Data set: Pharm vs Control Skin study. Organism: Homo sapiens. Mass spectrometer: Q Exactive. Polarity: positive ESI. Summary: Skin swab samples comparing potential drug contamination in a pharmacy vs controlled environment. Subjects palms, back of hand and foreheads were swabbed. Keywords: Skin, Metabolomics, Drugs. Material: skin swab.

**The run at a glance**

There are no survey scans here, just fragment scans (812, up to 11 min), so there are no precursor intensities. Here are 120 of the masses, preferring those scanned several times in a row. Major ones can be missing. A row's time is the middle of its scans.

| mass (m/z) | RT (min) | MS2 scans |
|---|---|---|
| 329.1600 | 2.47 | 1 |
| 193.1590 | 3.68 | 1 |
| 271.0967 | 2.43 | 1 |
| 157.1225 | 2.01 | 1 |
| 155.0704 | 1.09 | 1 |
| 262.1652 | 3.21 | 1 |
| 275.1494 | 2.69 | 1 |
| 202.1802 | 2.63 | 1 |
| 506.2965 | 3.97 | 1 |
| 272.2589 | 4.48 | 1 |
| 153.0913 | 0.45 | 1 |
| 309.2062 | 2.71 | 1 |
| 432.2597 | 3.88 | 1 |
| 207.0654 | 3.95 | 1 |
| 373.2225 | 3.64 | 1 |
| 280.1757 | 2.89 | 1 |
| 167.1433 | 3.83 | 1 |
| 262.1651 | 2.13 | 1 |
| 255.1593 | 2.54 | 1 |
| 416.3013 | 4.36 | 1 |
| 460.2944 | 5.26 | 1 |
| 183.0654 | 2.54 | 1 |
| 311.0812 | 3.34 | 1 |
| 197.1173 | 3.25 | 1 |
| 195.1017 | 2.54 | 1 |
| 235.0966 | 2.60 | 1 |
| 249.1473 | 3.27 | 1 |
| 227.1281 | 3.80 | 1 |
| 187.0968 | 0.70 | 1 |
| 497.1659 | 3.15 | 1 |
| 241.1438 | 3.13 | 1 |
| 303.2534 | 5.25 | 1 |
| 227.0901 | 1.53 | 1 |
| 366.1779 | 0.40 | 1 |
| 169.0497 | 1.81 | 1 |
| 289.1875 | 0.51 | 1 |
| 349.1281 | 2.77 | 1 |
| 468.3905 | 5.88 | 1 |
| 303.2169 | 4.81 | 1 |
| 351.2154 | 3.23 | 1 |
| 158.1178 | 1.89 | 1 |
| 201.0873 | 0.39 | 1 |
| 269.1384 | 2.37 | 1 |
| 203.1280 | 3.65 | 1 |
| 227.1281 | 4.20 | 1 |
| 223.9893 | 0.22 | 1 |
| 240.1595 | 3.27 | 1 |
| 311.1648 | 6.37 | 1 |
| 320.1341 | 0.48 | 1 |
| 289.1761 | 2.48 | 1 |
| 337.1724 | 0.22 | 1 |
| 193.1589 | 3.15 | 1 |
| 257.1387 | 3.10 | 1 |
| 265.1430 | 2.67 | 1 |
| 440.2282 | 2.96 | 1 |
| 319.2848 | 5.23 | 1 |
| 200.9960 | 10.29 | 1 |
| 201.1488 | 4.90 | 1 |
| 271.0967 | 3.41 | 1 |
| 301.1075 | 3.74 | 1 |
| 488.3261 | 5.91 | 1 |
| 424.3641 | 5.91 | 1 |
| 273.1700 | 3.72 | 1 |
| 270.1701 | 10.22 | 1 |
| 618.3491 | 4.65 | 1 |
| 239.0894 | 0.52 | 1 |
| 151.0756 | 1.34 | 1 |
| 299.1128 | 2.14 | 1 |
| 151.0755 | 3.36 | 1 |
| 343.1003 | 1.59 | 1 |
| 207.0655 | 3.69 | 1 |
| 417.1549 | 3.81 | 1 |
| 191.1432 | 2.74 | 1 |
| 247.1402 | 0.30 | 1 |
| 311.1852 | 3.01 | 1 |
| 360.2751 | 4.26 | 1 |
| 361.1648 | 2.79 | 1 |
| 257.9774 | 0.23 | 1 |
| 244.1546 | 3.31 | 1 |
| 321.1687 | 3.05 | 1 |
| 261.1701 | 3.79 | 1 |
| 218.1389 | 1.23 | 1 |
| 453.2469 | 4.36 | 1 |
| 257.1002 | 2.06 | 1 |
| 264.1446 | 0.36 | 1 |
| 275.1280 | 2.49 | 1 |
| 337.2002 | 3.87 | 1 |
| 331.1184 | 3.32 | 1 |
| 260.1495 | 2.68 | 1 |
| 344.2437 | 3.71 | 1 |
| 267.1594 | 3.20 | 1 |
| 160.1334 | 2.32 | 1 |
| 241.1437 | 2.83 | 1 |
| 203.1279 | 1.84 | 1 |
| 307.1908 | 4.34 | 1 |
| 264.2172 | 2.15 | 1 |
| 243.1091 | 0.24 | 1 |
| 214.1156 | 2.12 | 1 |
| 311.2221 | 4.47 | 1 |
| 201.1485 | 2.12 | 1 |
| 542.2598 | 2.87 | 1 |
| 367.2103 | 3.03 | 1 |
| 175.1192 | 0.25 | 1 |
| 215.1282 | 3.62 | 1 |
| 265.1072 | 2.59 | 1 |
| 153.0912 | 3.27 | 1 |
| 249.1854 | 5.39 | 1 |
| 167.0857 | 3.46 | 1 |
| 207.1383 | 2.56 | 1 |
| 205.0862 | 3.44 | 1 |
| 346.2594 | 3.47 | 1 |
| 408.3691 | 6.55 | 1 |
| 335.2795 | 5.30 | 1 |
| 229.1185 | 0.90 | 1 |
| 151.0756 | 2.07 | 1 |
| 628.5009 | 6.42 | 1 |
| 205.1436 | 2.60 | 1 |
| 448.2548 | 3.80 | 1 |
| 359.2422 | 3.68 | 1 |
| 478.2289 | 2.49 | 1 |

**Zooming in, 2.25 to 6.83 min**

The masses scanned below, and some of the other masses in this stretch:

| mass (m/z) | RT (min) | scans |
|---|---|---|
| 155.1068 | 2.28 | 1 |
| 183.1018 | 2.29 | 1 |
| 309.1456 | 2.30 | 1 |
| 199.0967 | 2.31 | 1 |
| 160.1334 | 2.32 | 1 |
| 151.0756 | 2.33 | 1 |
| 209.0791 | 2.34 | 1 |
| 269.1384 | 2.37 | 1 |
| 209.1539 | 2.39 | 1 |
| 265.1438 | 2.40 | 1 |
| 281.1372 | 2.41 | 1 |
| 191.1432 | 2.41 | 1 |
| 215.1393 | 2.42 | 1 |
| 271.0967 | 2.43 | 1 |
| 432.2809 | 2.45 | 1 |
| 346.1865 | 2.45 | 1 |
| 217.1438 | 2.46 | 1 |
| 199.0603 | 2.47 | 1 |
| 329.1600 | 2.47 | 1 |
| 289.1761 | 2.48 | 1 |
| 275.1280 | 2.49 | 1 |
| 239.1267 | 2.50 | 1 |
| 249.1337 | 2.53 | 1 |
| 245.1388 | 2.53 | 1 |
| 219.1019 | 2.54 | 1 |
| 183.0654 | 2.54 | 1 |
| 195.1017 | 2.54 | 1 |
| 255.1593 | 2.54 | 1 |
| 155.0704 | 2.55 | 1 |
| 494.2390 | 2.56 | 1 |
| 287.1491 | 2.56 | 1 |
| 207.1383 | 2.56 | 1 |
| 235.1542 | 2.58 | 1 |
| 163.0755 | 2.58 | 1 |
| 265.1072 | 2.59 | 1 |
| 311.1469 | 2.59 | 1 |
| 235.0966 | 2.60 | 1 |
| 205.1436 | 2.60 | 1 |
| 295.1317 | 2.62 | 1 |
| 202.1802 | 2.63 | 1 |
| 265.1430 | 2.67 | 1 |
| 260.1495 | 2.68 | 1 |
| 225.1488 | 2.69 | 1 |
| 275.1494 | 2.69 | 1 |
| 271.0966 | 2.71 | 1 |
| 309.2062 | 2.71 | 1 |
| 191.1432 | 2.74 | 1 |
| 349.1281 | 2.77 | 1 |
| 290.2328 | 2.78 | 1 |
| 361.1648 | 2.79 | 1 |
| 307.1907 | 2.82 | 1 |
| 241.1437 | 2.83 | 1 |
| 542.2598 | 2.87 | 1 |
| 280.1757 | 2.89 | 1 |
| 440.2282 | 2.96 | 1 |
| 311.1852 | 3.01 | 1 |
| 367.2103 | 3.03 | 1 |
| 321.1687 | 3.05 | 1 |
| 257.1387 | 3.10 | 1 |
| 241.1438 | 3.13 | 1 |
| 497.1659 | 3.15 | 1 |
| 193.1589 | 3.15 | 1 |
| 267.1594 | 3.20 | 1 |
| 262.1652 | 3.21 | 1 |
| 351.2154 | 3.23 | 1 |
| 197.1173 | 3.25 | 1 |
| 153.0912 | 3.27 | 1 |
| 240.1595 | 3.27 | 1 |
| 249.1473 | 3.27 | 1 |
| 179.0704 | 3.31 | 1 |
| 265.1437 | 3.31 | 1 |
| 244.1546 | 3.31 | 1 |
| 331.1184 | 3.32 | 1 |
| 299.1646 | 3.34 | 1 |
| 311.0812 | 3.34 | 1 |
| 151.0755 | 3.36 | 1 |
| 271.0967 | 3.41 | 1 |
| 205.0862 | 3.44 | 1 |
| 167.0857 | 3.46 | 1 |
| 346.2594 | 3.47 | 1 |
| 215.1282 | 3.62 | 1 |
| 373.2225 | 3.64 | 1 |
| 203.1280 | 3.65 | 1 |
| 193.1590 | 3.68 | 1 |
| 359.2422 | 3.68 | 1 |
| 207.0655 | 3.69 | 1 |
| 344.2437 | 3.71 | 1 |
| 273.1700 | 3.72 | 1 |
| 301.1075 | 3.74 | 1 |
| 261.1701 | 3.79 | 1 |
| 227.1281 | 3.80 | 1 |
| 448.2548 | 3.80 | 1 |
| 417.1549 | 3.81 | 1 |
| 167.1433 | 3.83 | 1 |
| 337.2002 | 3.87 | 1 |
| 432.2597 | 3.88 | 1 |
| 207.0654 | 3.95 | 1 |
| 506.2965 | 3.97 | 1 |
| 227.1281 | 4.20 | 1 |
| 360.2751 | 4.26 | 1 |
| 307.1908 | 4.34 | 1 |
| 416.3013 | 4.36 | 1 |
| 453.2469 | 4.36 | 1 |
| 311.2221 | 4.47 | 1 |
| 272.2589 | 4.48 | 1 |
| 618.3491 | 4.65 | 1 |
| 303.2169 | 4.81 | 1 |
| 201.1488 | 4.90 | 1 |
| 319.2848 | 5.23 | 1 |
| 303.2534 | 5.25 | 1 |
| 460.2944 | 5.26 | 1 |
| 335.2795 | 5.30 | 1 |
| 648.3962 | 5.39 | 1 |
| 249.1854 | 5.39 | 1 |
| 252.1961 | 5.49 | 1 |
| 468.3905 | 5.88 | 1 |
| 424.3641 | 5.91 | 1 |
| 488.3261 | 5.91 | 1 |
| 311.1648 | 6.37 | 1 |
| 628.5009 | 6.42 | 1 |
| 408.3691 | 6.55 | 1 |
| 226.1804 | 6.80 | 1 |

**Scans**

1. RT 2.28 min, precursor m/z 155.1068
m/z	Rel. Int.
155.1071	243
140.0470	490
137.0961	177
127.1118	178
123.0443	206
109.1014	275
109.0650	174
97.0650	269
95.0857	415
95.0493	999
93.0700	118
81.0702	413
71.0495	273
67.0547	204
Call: Likely formula C9H14O2 ([M+H]+, ion C9H15O2+).
Fragment ions: 155.1071 C9H15O2+ (precursor); 137.0961 C9H13O+ (loss of H2O); 127.1118 C8H15O+ (loss of CO); 109.1014 C8H13+ (loss of CH2O2); 109.0650 C7H9O+ (loss of C2H6O); 97.0650 C6H9O+ (loss of C3H6O); 95.0857 C7H11+ (loss of C2H4O2); 95.0493 C6H7O+ (loss of C3H8O); 93.0700 C7H9+ (loss of C2H6O2); 81.0702 C6H9+ (loss of C3H6O2); 71.0495 C4H7O+ (loss of C5H8O); 67.0547 C5H7+ (loss of C4H8O2)

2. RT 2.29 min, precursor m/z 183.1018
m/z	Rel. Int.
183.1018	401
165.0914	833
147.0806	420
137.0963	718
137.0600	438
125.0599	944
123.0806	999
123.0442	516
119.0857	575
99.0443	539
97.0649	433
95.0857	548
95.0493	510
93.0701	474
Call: The ion is C10H15O3+.
Fragment ions: 183.1018 C10H15O3+ (precursor); 165.0914 C10H13O2+ (loss of H2O); 147.0806 C10H11O+ (loss of 2 H2O); 137.0963 C9H13O+ (loss of CH2O2); 137.0600 C8H9O2+ (loss of C2H6O); 125.0599 C7H9O2+ (loss of C3H6O); 123.0806 C8H11O+ (loss of C2H4O2); 123.0442 C7H7O2+ (loss of C3H8O); 119.0857 C9H11+ (loss of CH2O2 + H2O); 99.0443 C5H7O2+ (loss of C5H8O); 97.0649 C6H9O+ (loss of C4H6O2); 95.0857 C7H11+ (loss of C3H4O3); 95.0493 C6H7O+ (loss of C4H8O2); 93.0701 C7H9+ (loss of C3H6O3)

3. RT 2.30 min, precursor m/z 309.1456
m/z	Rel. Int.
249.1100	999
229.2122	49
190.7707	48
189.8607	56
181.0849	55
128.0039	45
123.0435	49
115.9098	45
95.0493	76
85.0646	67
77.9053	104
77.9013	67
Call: By mass alone: 95.0493 C6H7O+, 85.0646 C5H9O+. No confident formula. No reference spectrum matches.

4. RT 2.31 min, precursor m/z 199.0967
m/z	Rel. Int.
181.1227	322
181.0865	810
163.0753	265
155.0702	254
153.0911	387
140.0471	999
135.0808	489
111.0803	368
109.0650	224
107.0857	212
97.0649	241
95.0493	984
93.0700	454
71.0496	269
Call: Likely formula C10H14O4 ([M+H]+, ion C10H15O4+).
Fragment ions: 181.0865 C10H13O3+ (loss of H2O); 163.0753 C10H11O2+ (loss of 2 H2O); 155.0702 C8H11O3+ (loss of C2H4O); 153.0911 C9H13O2+ (loss of CH2O2); 140.0471 C7H8O3+•; 135.0808 C9H11O+ (loss of CH2O2 + H2O); 111.0803 C7H11O+ (loss of C3H4O3); 109.0650 C7H9O+ (loss of C3H6O3); 107.0857 C8H11+ (loss of C2H4O4); 97.0649 C6H9O+; 95.0493 C6H7O+; 93.0700 C7H9+; 71.0496 C4H7O+

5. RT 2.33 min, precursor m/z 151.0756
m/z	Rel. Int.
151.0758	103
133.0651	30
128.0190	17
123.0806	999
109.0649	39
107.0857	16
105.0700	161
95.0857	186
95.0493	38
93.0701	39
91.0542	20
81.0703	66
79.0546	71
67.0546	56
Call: The ion is C9H11O2+.
Fragment ions: 151.0758 C9H11O2+ (precursor); 123.0806 C8H11O+ (loss of CO); 105.0700 C8H9+ (loss of CH2O2); 95.0857 C7H11+ (loss of C2O2); 81.0703 C6H9+ (loss of C3H2O2); 79.0546 C6H7+ (loss of C3H4O2); 67.0546 C5H7+ (loss of C4H4O2)

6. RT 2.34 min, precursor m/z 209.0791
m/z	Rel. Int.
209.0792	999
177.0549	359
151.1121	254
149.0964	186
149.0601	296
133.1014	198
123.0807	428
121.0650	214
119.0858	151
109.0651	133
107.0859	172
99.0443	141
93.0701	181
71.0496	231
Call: Ion formula probably C9H14NaO4+. This ion alone may not settle the call.
Fragment ions: 209.0792 C9H14NaO4+ (precursor); 149.0601 C9H9O2+; 123.0807 C8H11O+ (loss of CH3NaO3); 121.0650 C8H9O+; 109.0651 C7H9O+; 107.0859 C8H11+; 99.0443 C5H7O2+; 93.0701 C7H9+; 71.0496 C4H7O+

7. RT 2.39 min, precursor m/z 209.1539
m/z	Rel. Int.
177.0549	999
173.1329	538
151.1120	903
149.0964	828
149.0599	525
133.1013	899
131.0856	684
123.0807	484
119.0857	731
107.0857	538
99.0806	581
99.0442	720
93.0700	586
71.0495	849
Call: Likely formula C13H20O2 ([M+H]+, ion C13H21O2+).
Fragment ions: 173.1329 C13H17+ (loss of 2 H2O); 151.1120 C10H15O+ (loss of C3H6O); 149.0964 C10H13O+ (loss of C3H8O); 133.1013 C10H13+ (loss of C3H8O2); 131.0856 C10H11+; 123.0807 C8H11O+ (loss of C5H10O); 119.0857 C9H11+ (loss of C4H10O2); 107.0857 C8H11+; 99.0806 C6H11O+; 99.0442 C5H7O2+; 93.0700 C7H9+; 71.0495 C4H7O+

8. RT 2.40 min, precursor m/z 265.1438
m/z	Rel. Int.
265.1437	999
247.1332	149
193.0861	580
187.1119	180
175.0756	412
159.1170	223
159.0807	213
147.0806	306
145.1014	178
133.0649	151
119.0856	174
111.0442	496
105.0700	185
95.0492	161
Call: The ion is C15H21O4+.
Fragment ions: 265.1437 C15H21O4+ (precursor); 247.1332 C15H19O3+ (loss of H2O); 193.0861 C11H13O3+ (loss of C4H8O); 187.1119 C13H15O+ (loss of C2H6O3); 175.0756 C11H11O2+ (loss of C4H10O2); 159.1170 C12H15+; 159.0807 C11H11O+; 147.0806 C10H11O+; 145.1014 C11H13+; 133.0649 C9H9O+; 119.0856 C9H11+; 111.0442 C6H7O2+; 105.0700 C8H9+; 95.0492 C6H7O+

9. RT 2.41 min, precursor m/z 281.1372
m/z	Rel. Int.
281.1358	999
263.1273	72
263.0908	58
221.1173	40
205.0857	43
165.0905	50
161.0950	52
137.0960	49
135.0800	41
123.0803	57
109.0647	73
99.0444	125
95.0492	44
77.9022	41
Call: The ion is C13H22NaO5+. This ion alone may not settle the call.
Fragment ions: 281.1358 C13H22NaO5+ (precursor); 221.1173 C13H17O3+; 165.0905 C10H13O2+; 137.0960 C9H13O+; 135.0800 C9H11O+; 123.0803 C8H11O+; 109.0647 C7H9O+; 99.0444 C5H7O2+; 95.0492 C6H7O+

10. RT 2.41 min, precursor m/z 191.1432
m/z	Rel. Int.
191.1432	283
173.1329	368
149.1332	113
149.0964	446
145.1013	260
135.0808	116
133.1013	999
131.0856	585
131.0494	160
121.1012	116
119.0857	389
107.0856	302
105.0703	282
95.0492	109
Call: Appears at about the same time as scan 7, and together they fit one molecule, C13H20O2, as [M+H]+ there and [M+H-H2O]+ here. The ion is then C13H19O+.
Fragment ions: 191.1432 C13H19O+ (precursor); 173.1329 C13H17+ (loss of H2O); 149.1332 C11H17+ (loss of C2H2O); 149.0964 C10H13O+ (loss of C3H6); 145.1013 C11H13+ (loss of C2H6O); 135.0808 C9H11O+ (loss of C4H8); 133.1013 C10H13+ (loss of C3H6O); 131.0856 C10H11+ (loss of C3H8O); 121.1012 C9H13+ (loss of C4H6O); 119.0857 C9H11+ (loss of C4H8O); 107.0856 C8H11+ (loss of C5H8O); 105.0703 C8H9+ (loss of C5H10O); 95.0492 C6H7O+ (loss of C7H12)

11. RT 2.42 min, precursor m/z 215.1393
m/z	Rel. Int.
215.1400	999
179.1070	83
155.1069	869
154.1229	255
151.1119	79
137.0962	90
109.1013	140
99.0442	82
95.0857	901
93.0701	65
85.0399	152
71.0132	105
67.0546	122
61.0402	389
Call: [M+H]+ of C10H18N2O3; best candidate, uncertain: Dethiobiotin, CC1NC(=O)NC1CCCCCC(=O)O.
Ranked candidates for C10H18N2O3 [M+H]+: Dethiobiotin, CC1NC(=O)NC1CCCCCC(=O)O 58%; not listed 42%
Fragment ions: 215.1400 C10H19N2O3+ (precursor); 155.1069 C9H15O2+ (loss of CH4N2O); 154.1229 C9H16NO+ (loss of CH3NO2); 137.0962 C9H13O+ (loss of CH6N2O2); 109.1013 C8H13+; 99.0442 C5H7O2+; 95.0857 C7H11+; 93.0701 C7H9+; 85.0399 C3H5N2O+; 71.0132 C3H3O2+; 67.0546 C5H7+

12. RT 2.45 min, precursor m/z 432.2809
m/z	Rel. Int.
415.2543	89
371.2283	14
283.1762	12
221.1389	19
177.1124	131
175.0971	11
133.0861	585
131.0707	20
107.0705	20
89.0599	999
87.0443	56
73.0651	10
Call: [M+NH4]+ of C18H38O10, probably Nonaethylene glycol, OCCOCCOCCOCCOCCOCCOCCOCCOCCO. Class: Organooxygen compounds.
Ranked candidates for C18H38O10 [M+NH4]+: Nonaethylene glycol, OCCOCCOCCOCCOCCOCCOCCOCCOCCO 88%; not listed 12%
Fragment ions: 415.2543 C18H39O10+ (loss of NH3); 177.1124 C8H17O4+ from *CCOCCOCCOCCO; 133.0861 C6H13O3+ from *CCOCCOCCO; 89.0599 C4H9O2+ from *CCOCCO; 87.0443 C4H7O2+

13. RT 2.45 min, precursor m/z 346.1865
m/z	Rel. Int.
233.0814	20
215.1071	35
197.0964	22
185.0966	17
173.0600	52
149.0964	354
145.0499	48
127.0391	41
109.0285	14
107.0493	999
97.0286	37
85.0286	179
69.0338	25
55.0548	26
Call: [M+NH4]+ of C16H24O7; probably Rhododendrin, CC(CCc1ccc(O)cc1)OC1OC(CO)C(O)C(O)C1O or a near isomer. Class: Fatty Acyls.
Fragment ions: 173.0600 C11H9O2+; 149.0964 C10H13O+; 145.0499 C6H9O4+; 127.0391 C6H7O3+; 107.0493 C7H7O+; 85.0286 C4H5O2+

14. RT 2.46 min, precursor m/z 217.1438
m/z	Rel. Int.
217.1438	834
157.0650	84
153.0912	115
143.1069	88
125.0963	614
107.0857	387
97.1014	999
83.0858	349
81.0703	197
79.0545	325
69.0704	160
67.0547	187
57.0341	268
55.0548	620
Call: Tentatively the lipid MG 8:0;O (C11H22O5, [M+H-H2O]+).
Fragment ions: 217.1438 C11H21O4+ (precursor); 153.0912 C9H13O2+; 143.1069 C8H15O2+ (loss of C3H6O2); 125.0963 C8H13O+ (loss of C3H8O3); 107.0857 C8H11+; 97.1014 C7H13+; 83.0858 C6H11+; 81.0703 C6H9+; 79.0545 C6H7+; 69.0704 C5H9+; 67.0547 C5H7+; 57.0341 C3H5O+; 55.0548 C4H7+

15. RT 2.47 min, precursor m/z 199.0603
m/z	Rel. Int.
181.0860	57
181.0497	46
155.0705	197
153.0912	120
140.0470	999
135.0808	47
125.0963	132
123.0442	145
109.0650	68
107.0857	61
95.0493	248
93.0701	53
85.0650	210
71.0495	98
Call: C9H10O5, [M+H]+: Syringic acid or an isomer (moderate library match). COc1cc(C(=O)O)cc(OC)c1O. Compound class: Benzenoids > Benzene and substituted derivatives.
Fragment ions: 181.0497 C9H9O4+ (loss of H2O); 155.0705 C8H11O3+ (loss of CO2); 140.0470 C7H8O3+•; 123.0442 C7H7O2+ (loss of C2H4O3); 95.0493 C6H7O+

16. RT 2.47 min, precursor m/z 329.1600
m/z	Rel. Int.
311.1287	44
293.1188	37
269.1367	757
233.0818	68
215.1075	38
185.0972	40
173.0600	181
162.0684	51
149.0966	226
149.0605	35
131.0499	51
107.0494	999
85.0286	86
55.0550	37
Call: Appears at about the same time as scan 13, and together they fit one molecule, C16H24O7, as [M+NH4]+ there and [M+H]+ here. [M+H]+ of C16H24O7; a weak lead is Rhododendrin, CC(CCc1ccc(O)cc1)OC1OC(CO)C(O)C(O)C1O or something close to it.
Ranked candidates for C16H24O7 [M+H]+: Rhododendrin, CC(CCc1ccc(O)cc1)OC1OC(CO)C(O)C(O)C1O 38%; CC(O)CCc1ccc(OC2OC(CO)C(O)C(O)C2O)cc1 6%; not listed 56%
Fragment ions: 233.0818 C13H13O4+; 185.0972 C13H13O+; 173.0600 C11H9O2+; 149.0966 C10H13O+; 131.0499 C9H7O+; 107.0494 C7H7O+; 85.0286 C4H5O2+

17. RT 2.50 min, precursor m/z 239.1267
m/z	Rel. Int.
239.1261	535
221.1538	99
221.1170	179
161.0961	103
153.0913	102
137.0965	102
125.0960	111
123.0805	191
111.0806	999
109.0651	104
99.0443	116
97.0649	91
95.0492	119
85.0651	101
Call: Precursor loses H2O to 221.1170. By mass alone: 161.0961 C11H13O+, 153.0913 C9H13O2+, 137.0965 C9H13O+, 125.0960 C8H13O+, 123.0805 C8H11O+, 111.0806 C7H11O+, 109.0651 C7H9O+, 99.0443 C5H7O2+, 97.0649 C6H9O+, 95.0492 C6H7O+, 85.0651 C5H9O+. No confident formula. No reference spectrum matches.

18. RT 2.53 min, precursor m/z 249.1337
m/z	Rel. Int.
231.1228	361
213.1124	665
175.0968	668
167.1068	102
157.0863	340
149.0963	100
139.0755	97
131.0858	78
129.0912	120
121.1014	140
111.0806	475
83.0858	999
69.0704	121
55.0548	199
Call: Tentatively the lipid MG 8:1;O2 (C11H20O6, [M+H]+).
Fragment ions: 231.1228 C11H19O5+ (loss of H2O); 213.1124 C11H17O4+ (loss of 2 H2O); 175.0968 C8H15O4+ (loss of C3H6O2); 167.1068 C10H15O2+; 157.0863 C8H13O3+ (loss of C3H8O3); 149.0963 C10H13O+; 139.0755 C8H11O2+; 131.0858 C10H11+; 129.0912 C7H13O2+; 121.1014 C9H13+; 111.0806 C7H11O+; 83.0858 C6H11+; 69.0704 C5H9+; 55.0548 C4H7+

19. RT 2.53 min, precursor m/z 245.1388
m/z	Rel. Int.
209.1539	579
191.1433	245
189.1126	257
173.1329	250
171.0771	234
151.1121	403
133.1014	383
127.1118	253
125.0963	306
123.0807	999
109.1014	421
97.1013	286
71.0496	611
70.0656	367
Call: By mass alone: 171.0771 C7H11N2O3+, 151.1121 C10H15O+, 127.1118 C8H15O+, 125.0963 C8H13O+, 123.0807 C8H11O+, 109.1014 C8H13+, 97.1013 C7H13+, 71.0496 C4H7O+, 70.0656 C4H8N+. Possible markers: 70.0656 (proline immonium). No confident formula. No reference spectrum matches.

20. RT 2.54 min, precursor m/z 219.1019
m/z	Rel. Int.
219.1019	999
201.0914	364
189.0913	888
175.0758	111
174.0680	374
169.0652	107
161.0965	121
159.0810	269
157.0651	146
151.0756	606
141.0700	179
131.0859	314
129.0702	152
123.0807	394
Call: The ion is C13H15O3+.
Fragment ions: 219.1019 C13H15O3+ (precursor); 201.0914 C13H13O2+ (loss of H2O); 189.0913 C12H13O2+ (loss of CH2O); 175.0758 C11H11O2+ (loss of C2H4O); 174.0680 C11H10O2+•; 169.0652 C12H9O+; 161.0965 C11H13O+ (loss of C2H2O2); 159.0810 C11H11O+ (loss of C2H4O2); 157.0651 C11H9O+ (loss of C2H6O2); 151.0756 C9H11O2+ (loss of C4H4O); 141.0700 C11H9+ (loss of C2H6O3); 131.0859 C10H11+ (loss of C3H4O3); 129.0702 C10H9+ (loss of C3H6O3); 123.0807 C8H11O+ (loss of C5H4O2)

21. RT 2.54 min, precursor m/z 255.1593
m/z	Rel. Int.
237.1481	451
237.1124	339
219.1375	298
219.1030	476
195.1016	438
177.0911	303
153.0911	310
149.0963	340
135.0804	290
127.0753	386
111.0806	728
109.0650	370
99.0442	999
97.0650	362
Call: Likely formula C14H22O4 ([M+H]+, ion C14H23O4+).
Fragment ions: 237.1481 C14H21O3+ (loss of H2O); 219.1375 C14H19O2+ (loss of 2 H2O); 195.1016 C11H15O3+ (loss of C3H8O); 177.0911 C11H13O2+; 153.0911 C9H13O2+; 149.0963 C10H13O+; 135.0804 C9H11O+; 127.0753 C7H11O2+; 111.0806 C7H11O+; 109.0650 C7H9O+; 99.0442 C5H7O2+; 97.0650 C6H9O+

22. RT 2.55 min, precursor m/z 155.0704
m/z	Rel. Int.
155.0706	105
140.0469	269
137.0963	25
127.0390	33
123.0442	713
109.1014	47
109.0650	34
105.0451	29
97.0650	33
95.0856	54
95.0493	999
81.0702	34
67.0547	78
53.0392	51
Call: The ion is C8H11O3+.
Fragment ions: 155.0706 C8H11O3+ (precursor); 140.0469 C7H8O3+•; 123.0442 C7H7O2+ (loss of CH4O); 95.0493 C6H7O+ (loss of C2H4O2); 67.0547 C5H7+ (loss of C3H4O3); 53.0392 C4H5+

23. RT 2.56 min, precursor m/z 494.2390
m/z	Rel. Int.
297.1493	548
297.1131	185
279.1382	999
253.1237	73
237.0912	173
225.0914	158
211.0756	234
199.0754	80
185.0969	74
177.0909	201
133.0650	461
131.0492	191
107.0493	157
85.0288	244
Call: Likely formula C25H32O9 ([M+NH4]+, ion C25H36NO9+). Class: Lignan glycosides.
Ranked candidates for C25H32O9 [M+NH4]+: OCC1OC(Oc2ccc3cc2Oc2ccc(cc2)CCC(O)CC(O)CC3)C(O)C(O)C1O (in silico) 10%; not listed 90%
Fragment ions: 297.1493 C19H21O3+; 253.1237 C17H17O2+; 237.0912 C16H13O2+; 225.0914 C15H13O2+; 211.0756 C14H11O2+; 199.0754 C13H11O2+; 185.0969 C13H13O+; 177.0909 C11H13O2+; 133.0650 C9H9O+; 131.0492 C9H7O+; 107.0493 C7H7O+; 85.0288 C4H5O2+

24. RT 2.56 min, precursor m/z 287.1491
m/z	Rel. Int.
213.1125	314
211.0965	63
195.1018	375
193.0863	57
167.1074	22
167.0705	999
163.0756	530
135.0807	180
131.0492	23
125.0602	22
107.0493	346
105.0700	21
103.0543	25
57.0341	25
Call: [M+H]+ of C14H22O6; best candidate, uncertain: COc1cc(CCCO)cc(OC)c1OC(CO)CO. Class: Benzene and substituted derivatives.
Ranked candidates for C14H22O6 [M+H]+: COc1cc(CCCO)cc(OC)c1OC(CO)CO 67%; not listed 33%
Fragment ions: 213.1125 C11H17O4+ (loss of C3H6O2); 211.0965 C11H15O4+ (loss of C3H8O2); 195.1018 C11H15O3+ (loss of C3H8O3); 193.0863 C11H13O3+; 167.0705 C9H11O3+; 135.0807 C9H11O+; 107.0493 C7H7O+

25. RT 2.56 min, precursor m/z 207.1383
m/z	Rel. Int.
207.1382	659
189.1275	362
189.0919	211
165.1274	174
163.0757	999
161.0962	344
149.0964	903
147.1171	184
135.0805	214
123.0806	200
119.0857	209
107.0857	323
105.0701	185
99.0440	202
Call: The ion is C13H19O2+.
Fragment ions: 207.1382 C13H19O2+ (precursor); 189.1275 C13H17O+ (loss of H2O); 165.1274 C11H17O+ (loss of C2H2O); 163.0757 C10H11O2+ (loss of C3H8); 161.0962 C11H13O+ (loss of C2H6O); 149.0964 C10H13O+ (loss of C3H6O); 147.1171 C11H15+ (loss of C2H4O2); 135.0805 C9H11O+ (loss of C4H8O); 123.0806 C8H11O+ (loss of C5H8O); 119.0857 C9H11+ (loss of C4H8O2); 107.0857 C8H11+; 105.0701 C8H9+; 99.0440 C5H7O2+

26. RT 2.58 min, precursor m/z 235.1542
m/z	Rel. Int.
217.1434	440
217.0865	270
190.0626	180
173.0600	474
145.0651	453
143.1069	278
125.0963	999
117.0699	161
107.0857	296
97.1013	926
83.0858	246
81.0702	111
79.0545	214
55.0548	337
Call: Tentatively the lipid MG 8:0;O (C11H22O5, [M+H]+).
Fragment ions: 217.1434 C11H21O4+ (loss of H2O); 143.1069 C8H15O2+ (loss of C3H8O3); 125.0963 C8H13O+; 117.0699 C9H9+; 107.0857 C8H11+; 97.1013 C7H13+; 83.0858 C6H11+; 81.0702 C6H9+; 79.0545 C6H7+; 55.0548 C4H7+

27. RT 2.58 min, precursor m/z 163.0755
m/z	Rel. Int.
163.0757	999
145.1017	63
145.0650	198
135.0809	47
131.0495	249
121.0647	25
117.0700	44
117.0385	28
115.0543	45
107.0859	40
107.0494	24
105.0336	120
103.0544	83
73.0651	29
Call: The ion is C10H11O2+. Possibly formed in the source.
Fragment ions: 163.0757 C10H11O2+ (precursor); 145.0650 C10H9O+ (loss of H2O); 135.0809 C9H11O+ (loss of CO); 131.0495 C9H7O+ (loss of CH4O); 121.0647 C8H9O+ (loss of C2H2O); 117.0700 C9H9+ (loss of CH2O2); 115.0543 C9H7+ (loss of CH4O2); 107.0859 C8H11+ (loss of C2O2); 107.0494 C7H7O+ (loss of C3H4O); 105.0336 C7H5O+ (loss of C3H6O); 103.0544 C8H7+ (loss of C2H4O2)

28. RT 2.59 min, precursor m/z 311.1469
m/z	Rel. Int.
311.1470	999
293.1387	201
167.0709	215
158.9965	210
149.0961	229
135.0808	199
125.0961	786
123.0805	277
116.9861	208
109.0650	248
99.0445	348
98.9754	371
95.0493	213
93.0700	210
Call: Likely formula C14H24O6 ([M+Na]+, ion C14H24NaO6+). This scan alone may not settle the call.
Fragment ions: 311.1470 C14H24NaO6+ (precursor); 167.0709 C9H11O3+; 149.0961 C10H13O+; 135.0808 C9H11O+; 125.0961 C8H13O+; 123.0805 C8H11O+; 109.0650 C7H9O+; 99.0445 C5H7O2+; 95.0493 C6H7O+; 93.0700 C7H9+

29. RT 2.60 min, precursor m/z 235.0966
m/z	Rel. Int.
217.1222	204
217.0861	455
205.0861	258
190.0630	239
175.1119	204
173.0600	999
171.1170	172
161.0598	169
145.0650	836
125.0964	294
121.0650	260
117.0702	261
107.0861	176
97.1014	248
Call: The ion is C13H15O4+.
Fragment ions: 217.0861 C13H13O3+ (loss of H2O); 205.0861 C12H13O3+ (loss of CH2O); 190.0630 C11H10O3+•; 173.0600 C11H9O2+ (loss of C2H6O2); 161.0598 C10H9O2+ (loss of C3H6O2); 145.0650 C10H9O+ (loss of C3H6O3); 121.0650 C8H9O+; 117.0702 C9H9+; 107.0861 C8H11+

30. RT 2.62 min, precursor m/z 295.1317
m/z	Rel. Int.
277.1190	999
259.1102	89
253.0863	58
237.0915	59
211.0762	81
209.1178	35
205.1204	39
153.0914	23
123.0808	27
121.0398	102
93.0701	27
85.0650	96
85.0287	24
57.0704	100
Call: By mass alone: 85.0650 C5H9O+, 57.0704 C4H9+. No confident formula. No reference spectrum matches.

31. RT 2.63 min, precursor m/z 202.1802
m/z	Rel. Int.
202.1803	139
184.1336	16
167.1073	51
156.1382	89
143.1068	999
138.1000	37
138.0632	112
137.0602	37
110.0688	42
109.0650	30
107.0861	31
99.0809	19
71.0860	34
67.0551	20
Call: [M]+ of C11H24NO2; best candidate, uncertain: Hexanoylcholine, CCCCCC(=O)OCC[N+](C)(C)C. Class: Organonitrogen compounds.
Ranked candidates for C11H24NO2 [M]+: Hexanoylcholine, CCCCCC(=O)OCC[N+](C)(C)C 69%; not listed 31%
Fragment ions: 202.1803 C11H24NO2+ (precursor); 156.1382 C9H18NO+ (loss of C2H6O); 143.1068 C8H15O2+ (loss of C3H9N)

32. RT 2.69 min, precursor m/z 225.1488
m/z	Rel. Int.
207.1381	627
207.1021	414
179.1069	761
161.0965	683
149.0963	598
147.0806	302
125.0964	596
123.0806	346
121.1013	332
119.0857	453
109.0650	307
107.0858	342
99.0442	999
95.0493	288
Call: Likely formula C13H20O3 ([M+H]+, ion C13H21O3+).
Fragment ions: 207.1381 C13H19O2+ (loss of H2O); 179.1069 C11H15O2+ (loss of C2H6O); 161.0965 C11H13O+; 149.0963 C10H13O+ (loss of C3H8O2); 147.0806 C10H11O+; 125.0964 C8H13O+; 123.0806 C8H11O+; 121.1013 C9H13+; 119.0857 C9H11+; 109.0650 C7H9O+; 107.0858 C8H11+; 99.0442 C5H7O2+; 95.0493 C6H7O+

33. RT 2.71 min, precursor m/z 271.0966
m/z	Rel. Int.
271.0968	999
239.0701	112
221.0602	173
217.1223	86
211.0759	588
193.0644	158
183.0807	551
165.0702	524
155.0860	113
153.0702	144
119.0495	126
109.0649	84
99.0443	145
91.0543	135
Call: [M+H]+ of C16H14O4; a weak lead is COc1cc(C=Cc2ccc(O)c(C=O)c2)ccc1O or something close to it. Class: Stilbenes.
Ranked candidates for C16H14O4 [M+H]+: COc1cc(C=Cc2ccc(O)c(C=O)c2)ccc1O 12%; COc1cc(C=Cc2ccc(O)cc2)cc(C=O)c1O (in silico) 5%; not listed 83%
Fragment ions: 271.0968 C16H15O4+ (precursor); 239.0701 C15H11O3+ (loss of CH4O); 221.0602 C15H9O2+; 211.0759 C14H11O2+ (loss of C2H4O2); 193.0644 C14H9O+ (loss of C2H6O3); 183.0807 C13H11O+ (loss of C3H4O3); 165.0702 C13H9+; 155.0860 C12H11+; 153.0702 C12H9+; 119.0495 C8H7O+; 109.0649 C7H9O+; 99.0443 C5H7O2+; 91.0543 C7H7+

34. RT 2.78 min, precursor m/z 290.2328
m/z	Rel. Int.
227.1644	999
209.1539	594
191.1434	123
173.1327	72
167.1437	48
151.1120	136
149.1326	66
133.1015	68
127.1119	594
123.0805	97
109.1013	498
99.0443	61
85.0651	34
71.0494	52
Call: Ion formula probably C15H32NO4+.
Fragment ions: 227.1644 C13H23O3+; 209.1539 C13H21O2+; 191.1434 C13H19O+; 173.1327 C13H17+; 151.1120 C10H15O+; 149.1326 C11H17+; 133.1015 C10H13+; 127.1119 C8H15O+; 123.0805 C8H11O+; 109.1013 C8H13+; 99.0443 C5H7O2+; 71.0494 C4H7O+

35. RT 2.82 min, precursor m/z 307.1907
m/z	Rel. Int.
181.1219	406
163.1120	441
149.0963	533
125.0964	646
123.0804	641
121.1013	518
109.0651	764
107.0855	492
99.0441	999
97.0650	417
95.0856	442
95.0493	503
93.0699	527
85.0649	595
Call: Ion formula probably C18H27O4+. This ion alone may not settle the call.
Fragment ions: 181.1219 C11H17O2+; 163.1120 C11H15O+; 149.0963 C10H13O+; 125.0964 C8H13O+; 123.0804 C8H11O+; 121.1013 C9H13+; 109.0651 C7H9O+; 107.0855 C8H11+; 99.0441 C5H7O2+; 97.0650 C6H9O+; 95.0856 C7H11+; 95.0493 C6H7O+; 93.0699 C7H9+; 85.0649 C5H9O+

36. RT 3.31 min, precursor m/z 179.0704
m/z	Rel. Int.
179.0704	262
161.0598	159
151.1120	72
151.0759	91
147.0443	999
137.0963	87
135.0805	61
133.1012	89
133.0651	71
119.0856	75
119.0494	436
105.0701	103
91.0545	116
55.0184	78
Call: The ion is C10H11O3+.
Fragment ions: 179.0704 C10H11O3+ (precursor); 161.0598 C10H9O2+ (loss of H2O); 151.0759 C9H11O2+ (loss of CO); 147.0443 C9H7O2+ (loss of CH4O); 135.0805 C9H11O+ (loss of CO2); 133.0651 C9H9O+ (loss of CH2O2); 119.0494 C8H7O+ (loss of C2H4O2); 105.0701 C8H9+ (loss of C2H2O3); 91.0545 C7H7+ (loss of C3H4O3); 55.0184 C3H3O+

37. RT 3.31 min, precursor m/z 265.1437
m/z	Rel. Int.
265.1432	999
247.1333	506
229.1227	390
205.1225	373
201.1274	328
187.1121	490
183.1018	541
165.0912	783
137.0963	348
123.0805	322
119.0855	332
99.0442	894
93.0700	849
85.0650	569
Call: The ion is C15H21O4+.
Fragment ions: 265.1432 C15H21O4+ (precursor); 247.1333 C15H19O3+ (loss of H2O); 229.1227 C15H17O2+ (loss of 2 H2O); 205.1225 C13H17O2+ (loss of C2H4O2); 201.1274 C14H17O+ (loss of CH2O2 + H2O); 187.1121 C13H15O+ (loss of C2H6O3); 183.1018 C10H15O3+ (loss of C5H6O); 165.0912 C10H13O2+; 137.0963 C9H13O+; 123.0805 C8H11O+; 119.0855 C9H11+; 99.0442 C5H7O2+; 93.0700 C7H9+; 85.0650 C5H9O+

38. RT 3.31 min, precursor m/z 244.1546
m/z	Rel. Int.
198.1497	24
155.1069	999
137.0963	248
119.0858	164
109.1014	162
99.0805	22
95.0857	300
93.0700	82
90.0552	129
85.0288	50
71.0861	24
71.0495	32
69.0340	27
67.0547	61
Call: The ion is C12H22NO4+.
Fragment ions: 155.1069 C9H15O2+ (loss of C3H7NO2); 137.0963 C9H13O+; 119.0858 C9H11+; 109.1014 C8H13+; 95.0857 C7H11+; 93.0700 C7H9+; 90.0552 C3H8NO2+; 85.0288 C4H5O2+; 67.0547 C5H7+

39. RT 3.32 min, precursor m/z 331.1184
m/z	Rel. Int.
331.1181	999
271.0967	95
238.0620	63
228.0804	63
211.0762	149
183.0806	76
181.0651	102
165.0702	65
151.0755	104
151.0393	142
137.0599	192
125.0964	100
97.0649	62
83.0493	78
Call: Ion formula probably C18H19O6+.
Fragment ions: 331.1181 C18H19O6+ (precursor); 271.0967 C16H15O4+ (loss of C2H4O2); 238.0620 C15H10O3+•; 211.0762 C14H11O2+; 183.0806 C13H11O+; 181.0651 C13H9O+; 165.0702 C13H9+; 151.0755 C9H11O2+; 151.0393 C8H7O3+; 137.0599 C8H9O2+; 125.0964 C8H13O+; 97.0649 C6H9O+; 83.0493 C5H7O+

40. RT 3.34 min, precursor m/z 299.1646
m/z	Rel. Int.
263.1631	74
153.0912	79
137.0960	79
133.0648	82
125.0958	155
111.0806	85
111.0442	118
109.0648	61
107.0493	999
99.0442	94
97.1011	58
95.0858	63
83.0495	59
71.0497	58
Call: The ion is C19H23O3+.
Fragment ions: 153.0912 C9H13O2+; 137.0960 C9H13O+; 133.0648 C9H9O+; 125.0958 C8H13O+; 111.0806 C7H11O+; 111.0442 C6H7O2+; 109.0648 C7H9O+; 107.0493 C7H7O+; 99.0442 C5H7O2+; 97.1011 C7H13+; 95.0858 C7H11+; 83.0495 C5H7O+; 71.0497 C4H7O+

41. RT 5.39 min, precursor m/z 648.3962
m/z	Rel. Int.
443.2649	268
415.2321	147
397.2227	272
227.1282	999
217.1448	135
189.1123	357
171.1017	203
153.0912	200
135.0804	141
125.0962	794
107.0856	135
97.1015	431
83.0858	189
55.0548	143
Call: Likely formula C32H54O12 ([M+NH4]+, ion C32H58NO12+).
Fragment ions: 443.2649 C23H39O8+; 415.2321 C21H35O8+; 397.2227 C21H33O7+; 227.1282 C12H19O4+; 217.1448 C11H21O4+; 189.1123 C9H17O4+; 171.1017 C9H15O3+; 153.0912 C9H13O2+; 135.0804 C9H11O+; 125.0962 C8H13O+; 107.0856 C8H11+; 97.1015 C7H13+; 83.0858 C6H11+; 55.0548 C4H7+

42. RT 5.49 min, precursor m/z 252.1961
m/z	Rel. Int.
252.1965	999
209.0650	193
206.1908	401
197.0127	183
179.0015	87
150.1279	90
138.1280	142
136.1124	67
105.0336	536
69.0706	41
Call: The ion is C15H26NO2+. Class: Carboxylic acids and derivatives.
Fragment ions: 252.1965 C15H26NO2+ (precursor); 206.1908 C14H24N+ (loss of CH2O2); 150.1279 C10H16N+; 138.1280 C9H16N+; 136.1124 C9H14N+; 105.0336 C7H5O+; 69.0706 C5H9+

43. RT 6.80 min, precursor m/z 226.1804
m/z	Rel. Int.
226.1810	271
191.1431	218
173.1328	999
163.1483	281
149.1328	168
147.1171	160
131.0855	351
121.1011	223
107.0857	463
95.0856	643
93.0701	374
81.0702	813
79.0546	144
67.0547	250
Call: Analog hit: Brassylic acid | O=C(O)CCCCCCCCCCCC(=O)O | [M+H-H2O]+ | delta -0.9840 | +HN -O. Ion formula C13H24NO2+. The link is tentative.
Fragment ions: 226.1810 C13H24NO2+ (precursor); 191.1431 C13H19O+ (loss of H2O + NH3); 173.1328 C13H17+ (loss of 2 H2O + NH3); 163.1483 C12H19+ (loss of CH5NO2); 149.1328 C11H17+ (loss of C2H7NO2); 147.1171 C11H15+; 131.0855 C10H11+; 121.1011 C9H13+; 107.0857 C8H11+; 95.0856 C7H11+; 93.0701 C7H9+; 81.0702 C6H9+; 79.0546 C6H7+

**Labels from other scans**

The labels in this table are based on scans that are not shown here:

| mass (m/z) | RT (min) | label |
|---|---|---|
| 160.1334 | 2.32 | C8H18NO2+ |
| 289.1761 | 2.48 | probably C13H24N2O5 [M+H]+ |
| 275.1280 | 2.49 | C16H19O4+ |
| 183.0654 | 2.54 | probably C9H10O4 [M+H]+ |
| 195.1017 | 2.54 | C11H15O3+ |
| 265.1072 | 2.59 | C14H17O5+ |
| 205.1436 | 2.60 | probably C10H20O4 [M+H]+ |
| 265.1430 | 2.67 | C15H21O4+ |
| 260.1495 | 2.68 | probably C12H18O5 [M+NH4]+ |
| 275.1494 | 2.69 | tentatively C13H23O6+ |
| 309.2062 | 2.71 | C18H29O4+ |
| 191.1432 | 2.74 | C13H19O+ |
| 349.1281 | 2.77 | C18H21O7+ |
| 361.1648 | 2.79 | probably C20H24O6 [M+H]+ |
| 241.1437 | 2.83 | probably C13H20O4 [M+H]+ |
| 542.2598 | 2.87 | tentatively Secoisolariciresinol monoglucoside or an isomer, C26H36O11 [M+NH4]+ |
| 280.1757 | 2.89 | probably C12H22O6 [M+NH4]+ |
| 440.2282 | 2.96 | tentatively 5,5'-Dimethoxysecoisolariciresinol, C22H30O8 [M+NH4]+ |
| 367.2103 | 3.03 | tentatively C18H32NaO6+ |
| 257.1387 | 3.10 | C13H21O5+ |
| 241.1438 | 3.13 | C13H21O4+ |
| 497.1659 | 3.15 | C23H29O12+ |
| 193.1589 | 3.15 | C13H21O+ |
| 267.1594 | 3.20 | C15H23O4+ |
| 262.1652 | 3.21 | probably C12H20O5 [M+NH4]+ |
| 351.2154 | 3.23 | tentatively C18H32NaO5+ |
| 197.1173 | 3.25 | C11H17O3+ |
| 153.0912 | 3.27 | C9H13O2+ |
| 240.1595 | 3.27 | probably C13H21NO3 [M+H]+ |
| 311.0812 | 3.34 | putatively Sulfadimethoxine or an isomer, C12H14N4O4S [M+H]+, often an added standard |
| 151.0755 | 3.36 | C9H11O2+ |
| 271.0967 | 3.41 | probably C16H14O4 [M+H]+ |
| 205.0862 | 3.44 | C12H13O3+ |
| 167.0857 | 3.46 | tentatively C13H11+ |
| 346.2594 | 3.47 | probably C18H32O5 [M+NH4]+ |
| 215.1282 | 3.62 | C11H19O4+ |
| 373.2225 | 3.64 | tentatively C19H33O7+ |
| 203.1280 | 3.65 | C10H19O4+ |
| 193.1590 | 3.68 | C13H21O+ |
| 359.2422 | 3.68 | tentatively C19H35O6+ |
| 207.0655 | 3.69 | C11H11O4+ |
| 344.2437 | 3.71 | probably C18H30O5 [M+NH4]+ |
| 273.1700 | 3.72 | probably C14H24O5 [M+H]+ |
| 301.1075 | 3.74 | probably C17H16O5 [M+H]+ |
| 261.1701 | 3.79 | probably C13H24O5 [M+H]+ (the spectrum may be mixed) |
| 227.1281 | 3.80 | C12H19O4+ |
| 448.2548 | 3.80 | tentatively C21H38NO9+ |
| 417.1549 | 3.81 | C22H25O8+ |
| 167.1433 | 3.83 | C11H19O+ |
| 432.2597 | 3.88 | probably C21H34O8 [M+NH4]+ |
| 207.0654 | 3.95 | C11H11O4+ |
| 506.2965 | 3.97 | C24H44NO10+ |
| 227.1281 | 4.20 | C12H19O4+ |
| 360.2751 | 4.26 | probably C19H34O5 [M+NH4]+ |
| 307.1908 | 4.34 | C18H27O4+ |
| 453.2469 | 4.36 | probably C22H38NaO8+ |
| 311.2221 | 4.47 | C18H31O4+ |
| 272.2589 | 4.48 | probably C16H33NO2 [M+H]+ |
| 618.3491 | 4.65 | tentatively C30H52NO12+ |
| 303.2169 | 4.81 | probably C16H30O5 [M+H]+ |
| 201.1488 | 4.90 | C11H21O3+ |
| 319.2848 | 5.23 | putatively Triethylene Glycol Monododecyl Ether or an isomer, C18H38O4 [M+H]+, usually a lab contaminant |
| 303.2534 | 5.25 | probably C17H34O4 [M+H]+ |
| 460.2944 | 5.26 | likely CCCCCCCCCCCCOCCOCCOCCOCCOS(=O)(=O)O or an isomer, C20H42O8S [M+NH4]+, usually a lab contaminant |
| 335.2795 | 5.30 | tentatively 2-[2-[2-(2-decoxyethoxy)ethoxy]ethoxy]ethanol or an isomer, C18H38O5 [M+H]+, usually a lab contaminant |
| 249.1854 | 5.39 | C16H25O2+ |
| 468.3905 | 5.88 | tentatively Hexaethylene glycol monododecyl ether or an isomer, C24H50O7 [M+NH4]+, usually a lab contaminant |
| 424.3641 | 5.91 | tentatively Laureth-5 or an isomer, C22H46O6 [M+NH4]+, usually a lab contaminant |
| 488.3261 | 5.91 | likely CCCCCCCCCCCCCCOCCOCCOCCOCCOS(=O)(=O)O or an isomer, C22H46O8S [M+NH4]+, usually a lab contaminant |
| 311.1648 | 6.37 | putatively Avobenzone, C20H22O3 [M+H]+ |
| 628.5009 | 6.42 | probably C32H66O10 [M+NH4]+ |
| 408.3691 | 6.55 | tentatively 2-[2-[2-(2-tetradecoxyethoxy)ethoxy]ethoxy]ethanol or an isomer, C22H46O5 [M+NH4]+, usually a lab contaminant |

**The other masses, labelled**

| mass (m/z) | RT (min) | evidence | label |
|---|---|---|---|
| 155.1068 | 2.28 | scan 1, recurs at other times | probably C9H14O2 [M+H]+ (perhaps background, or a peak's tail) |
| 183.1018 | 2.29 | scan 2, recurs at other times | C10H15O3+ (perhaps background, or a peak's tail) |
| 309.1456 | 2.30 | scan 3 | unknown |
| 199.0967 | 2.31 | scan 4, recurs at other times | probably C10H14O4 [M+H]+ (perhaps background, or a peak's tail) |
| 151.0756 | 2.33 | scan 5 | C9H11O2+ |
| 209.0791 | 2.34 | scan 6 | tentatively C9H14NaO4+ |
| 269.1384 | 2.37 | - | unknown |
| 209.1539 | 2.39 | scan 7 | probably C13H20O2 [M+H]+ |
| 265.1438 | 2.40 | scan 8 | C15H21O4+ |
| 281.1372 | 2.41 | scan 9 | probably C13H22NaO5+ |
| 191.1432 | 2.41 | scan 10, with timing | probably [M+H-H2O]+ of the molecule that gives 209.1539 (C13H20O2) |
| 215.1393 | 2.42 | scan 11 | tentatively Dethiobiotin, C10H18N2O3 [M+H]+ |
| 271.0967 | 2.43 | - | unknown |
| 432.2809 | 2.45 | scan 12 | likely Nonaethylene glycol, C18H38O10 [M+NH4]+, usually a lab contaminant |
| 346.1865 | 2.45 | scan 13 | likely Rhododendrin or an isomer, C16H24O7 [M+NH4]+ |
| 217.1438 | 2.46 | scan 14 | tentatively MG 8:0;O, C11H22O5 [M+H-H2O]+ |
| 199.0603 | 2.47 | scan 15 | tentatively Syringic acid or an isomer, C9H10O5 [M+H]+ |
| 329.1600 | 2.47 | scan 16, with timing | probably [M+H]+ of the molecule that gives 346.1865 (likely Rhododendrin or an isomer) |
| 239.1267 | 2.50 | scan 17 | unknown |
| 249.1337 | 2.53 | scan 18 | tentatively MG 8:1;O2, C11H20O6 [M+H]+ |
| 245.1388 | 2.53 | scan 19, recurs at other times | unknown (perhaps background, or a peak's tail) |
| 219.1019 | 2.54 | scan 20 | C13H15O3+ |
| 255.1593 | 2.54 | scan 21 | probably C14H22O4 [M+H]+ |
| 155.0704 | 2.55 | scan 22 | C8H11O3+ |
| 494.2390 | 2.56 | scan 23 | probably C25H32O9 [M+NH4]+ |
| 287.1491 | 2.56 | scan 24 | tentatively COc1cc(CCCO)cc(OC)c1OC(CO)CO, C14H22O6 [M+H]+ |
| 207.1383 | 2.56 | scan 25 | C13H19O2+ |
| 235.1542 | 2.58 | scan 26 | tentatively MG 8:0;O, C11H22O5 [M+H]+ |
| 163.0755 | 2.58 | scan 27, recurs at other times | C10H11O2+ (perhaps background, or a peak's tail) |
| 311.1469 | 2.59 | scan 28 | probably C14H24O6 [M+Na]+ |
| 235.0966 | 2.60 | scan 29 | C13H15O4+ |
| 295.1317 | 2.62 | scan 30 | unknown |
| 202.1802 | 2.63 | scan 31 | tentatively Hexanoylcholine, C11H24NO2 [M]+ |
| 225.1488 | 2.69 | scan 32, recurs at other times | probably C13H20O3 [M+H]+ (perhaps background, or a peak's tail) |
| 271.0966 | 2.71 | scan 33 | tentatively COc1cc(C=Cc2ccc(O)c(C=O)c2)ccc1O or an isomer, C16H14O4 [M+H]+ |
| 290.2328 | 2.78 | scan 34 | tentatively C15H32NO4+ |
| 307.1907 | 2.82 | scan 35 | tentatively C18H27O4+ |
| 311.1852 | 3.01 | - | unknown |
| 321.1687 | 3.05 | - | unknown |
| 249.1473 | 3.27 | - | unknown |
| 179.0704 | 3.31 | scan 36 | C10H11O3+ |
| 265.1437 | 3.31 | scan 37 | C15H21O4+ |
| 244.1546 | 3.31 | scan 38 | C12H22NO4+ |
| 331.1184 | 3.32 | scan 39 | tentatively C18H19O6+ |
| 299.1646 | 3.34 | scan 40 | C19H23O3+ |
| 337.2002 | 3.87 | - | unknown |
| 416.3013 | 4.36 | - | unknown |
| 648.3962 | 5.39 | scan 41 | probably C32H54O12 [M+NH4]+ |
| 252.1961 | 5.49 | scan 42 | C15H26NO2+ |
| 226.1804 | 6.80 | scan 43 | C13H24NO2+ |

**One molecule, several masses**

- At 2.39 min, 2 masses probably come from one molecule, C13H20O2: 209.1539 [M+H]+ and 191.1432 [M+H-H2O]+.
- At 2.45 min, 2 masses probably come from one molecule, likely Rhododendrin or an isomer (C16H24O7): 346.1865 [M+NH4]+ and 329.1600 [M+H]+.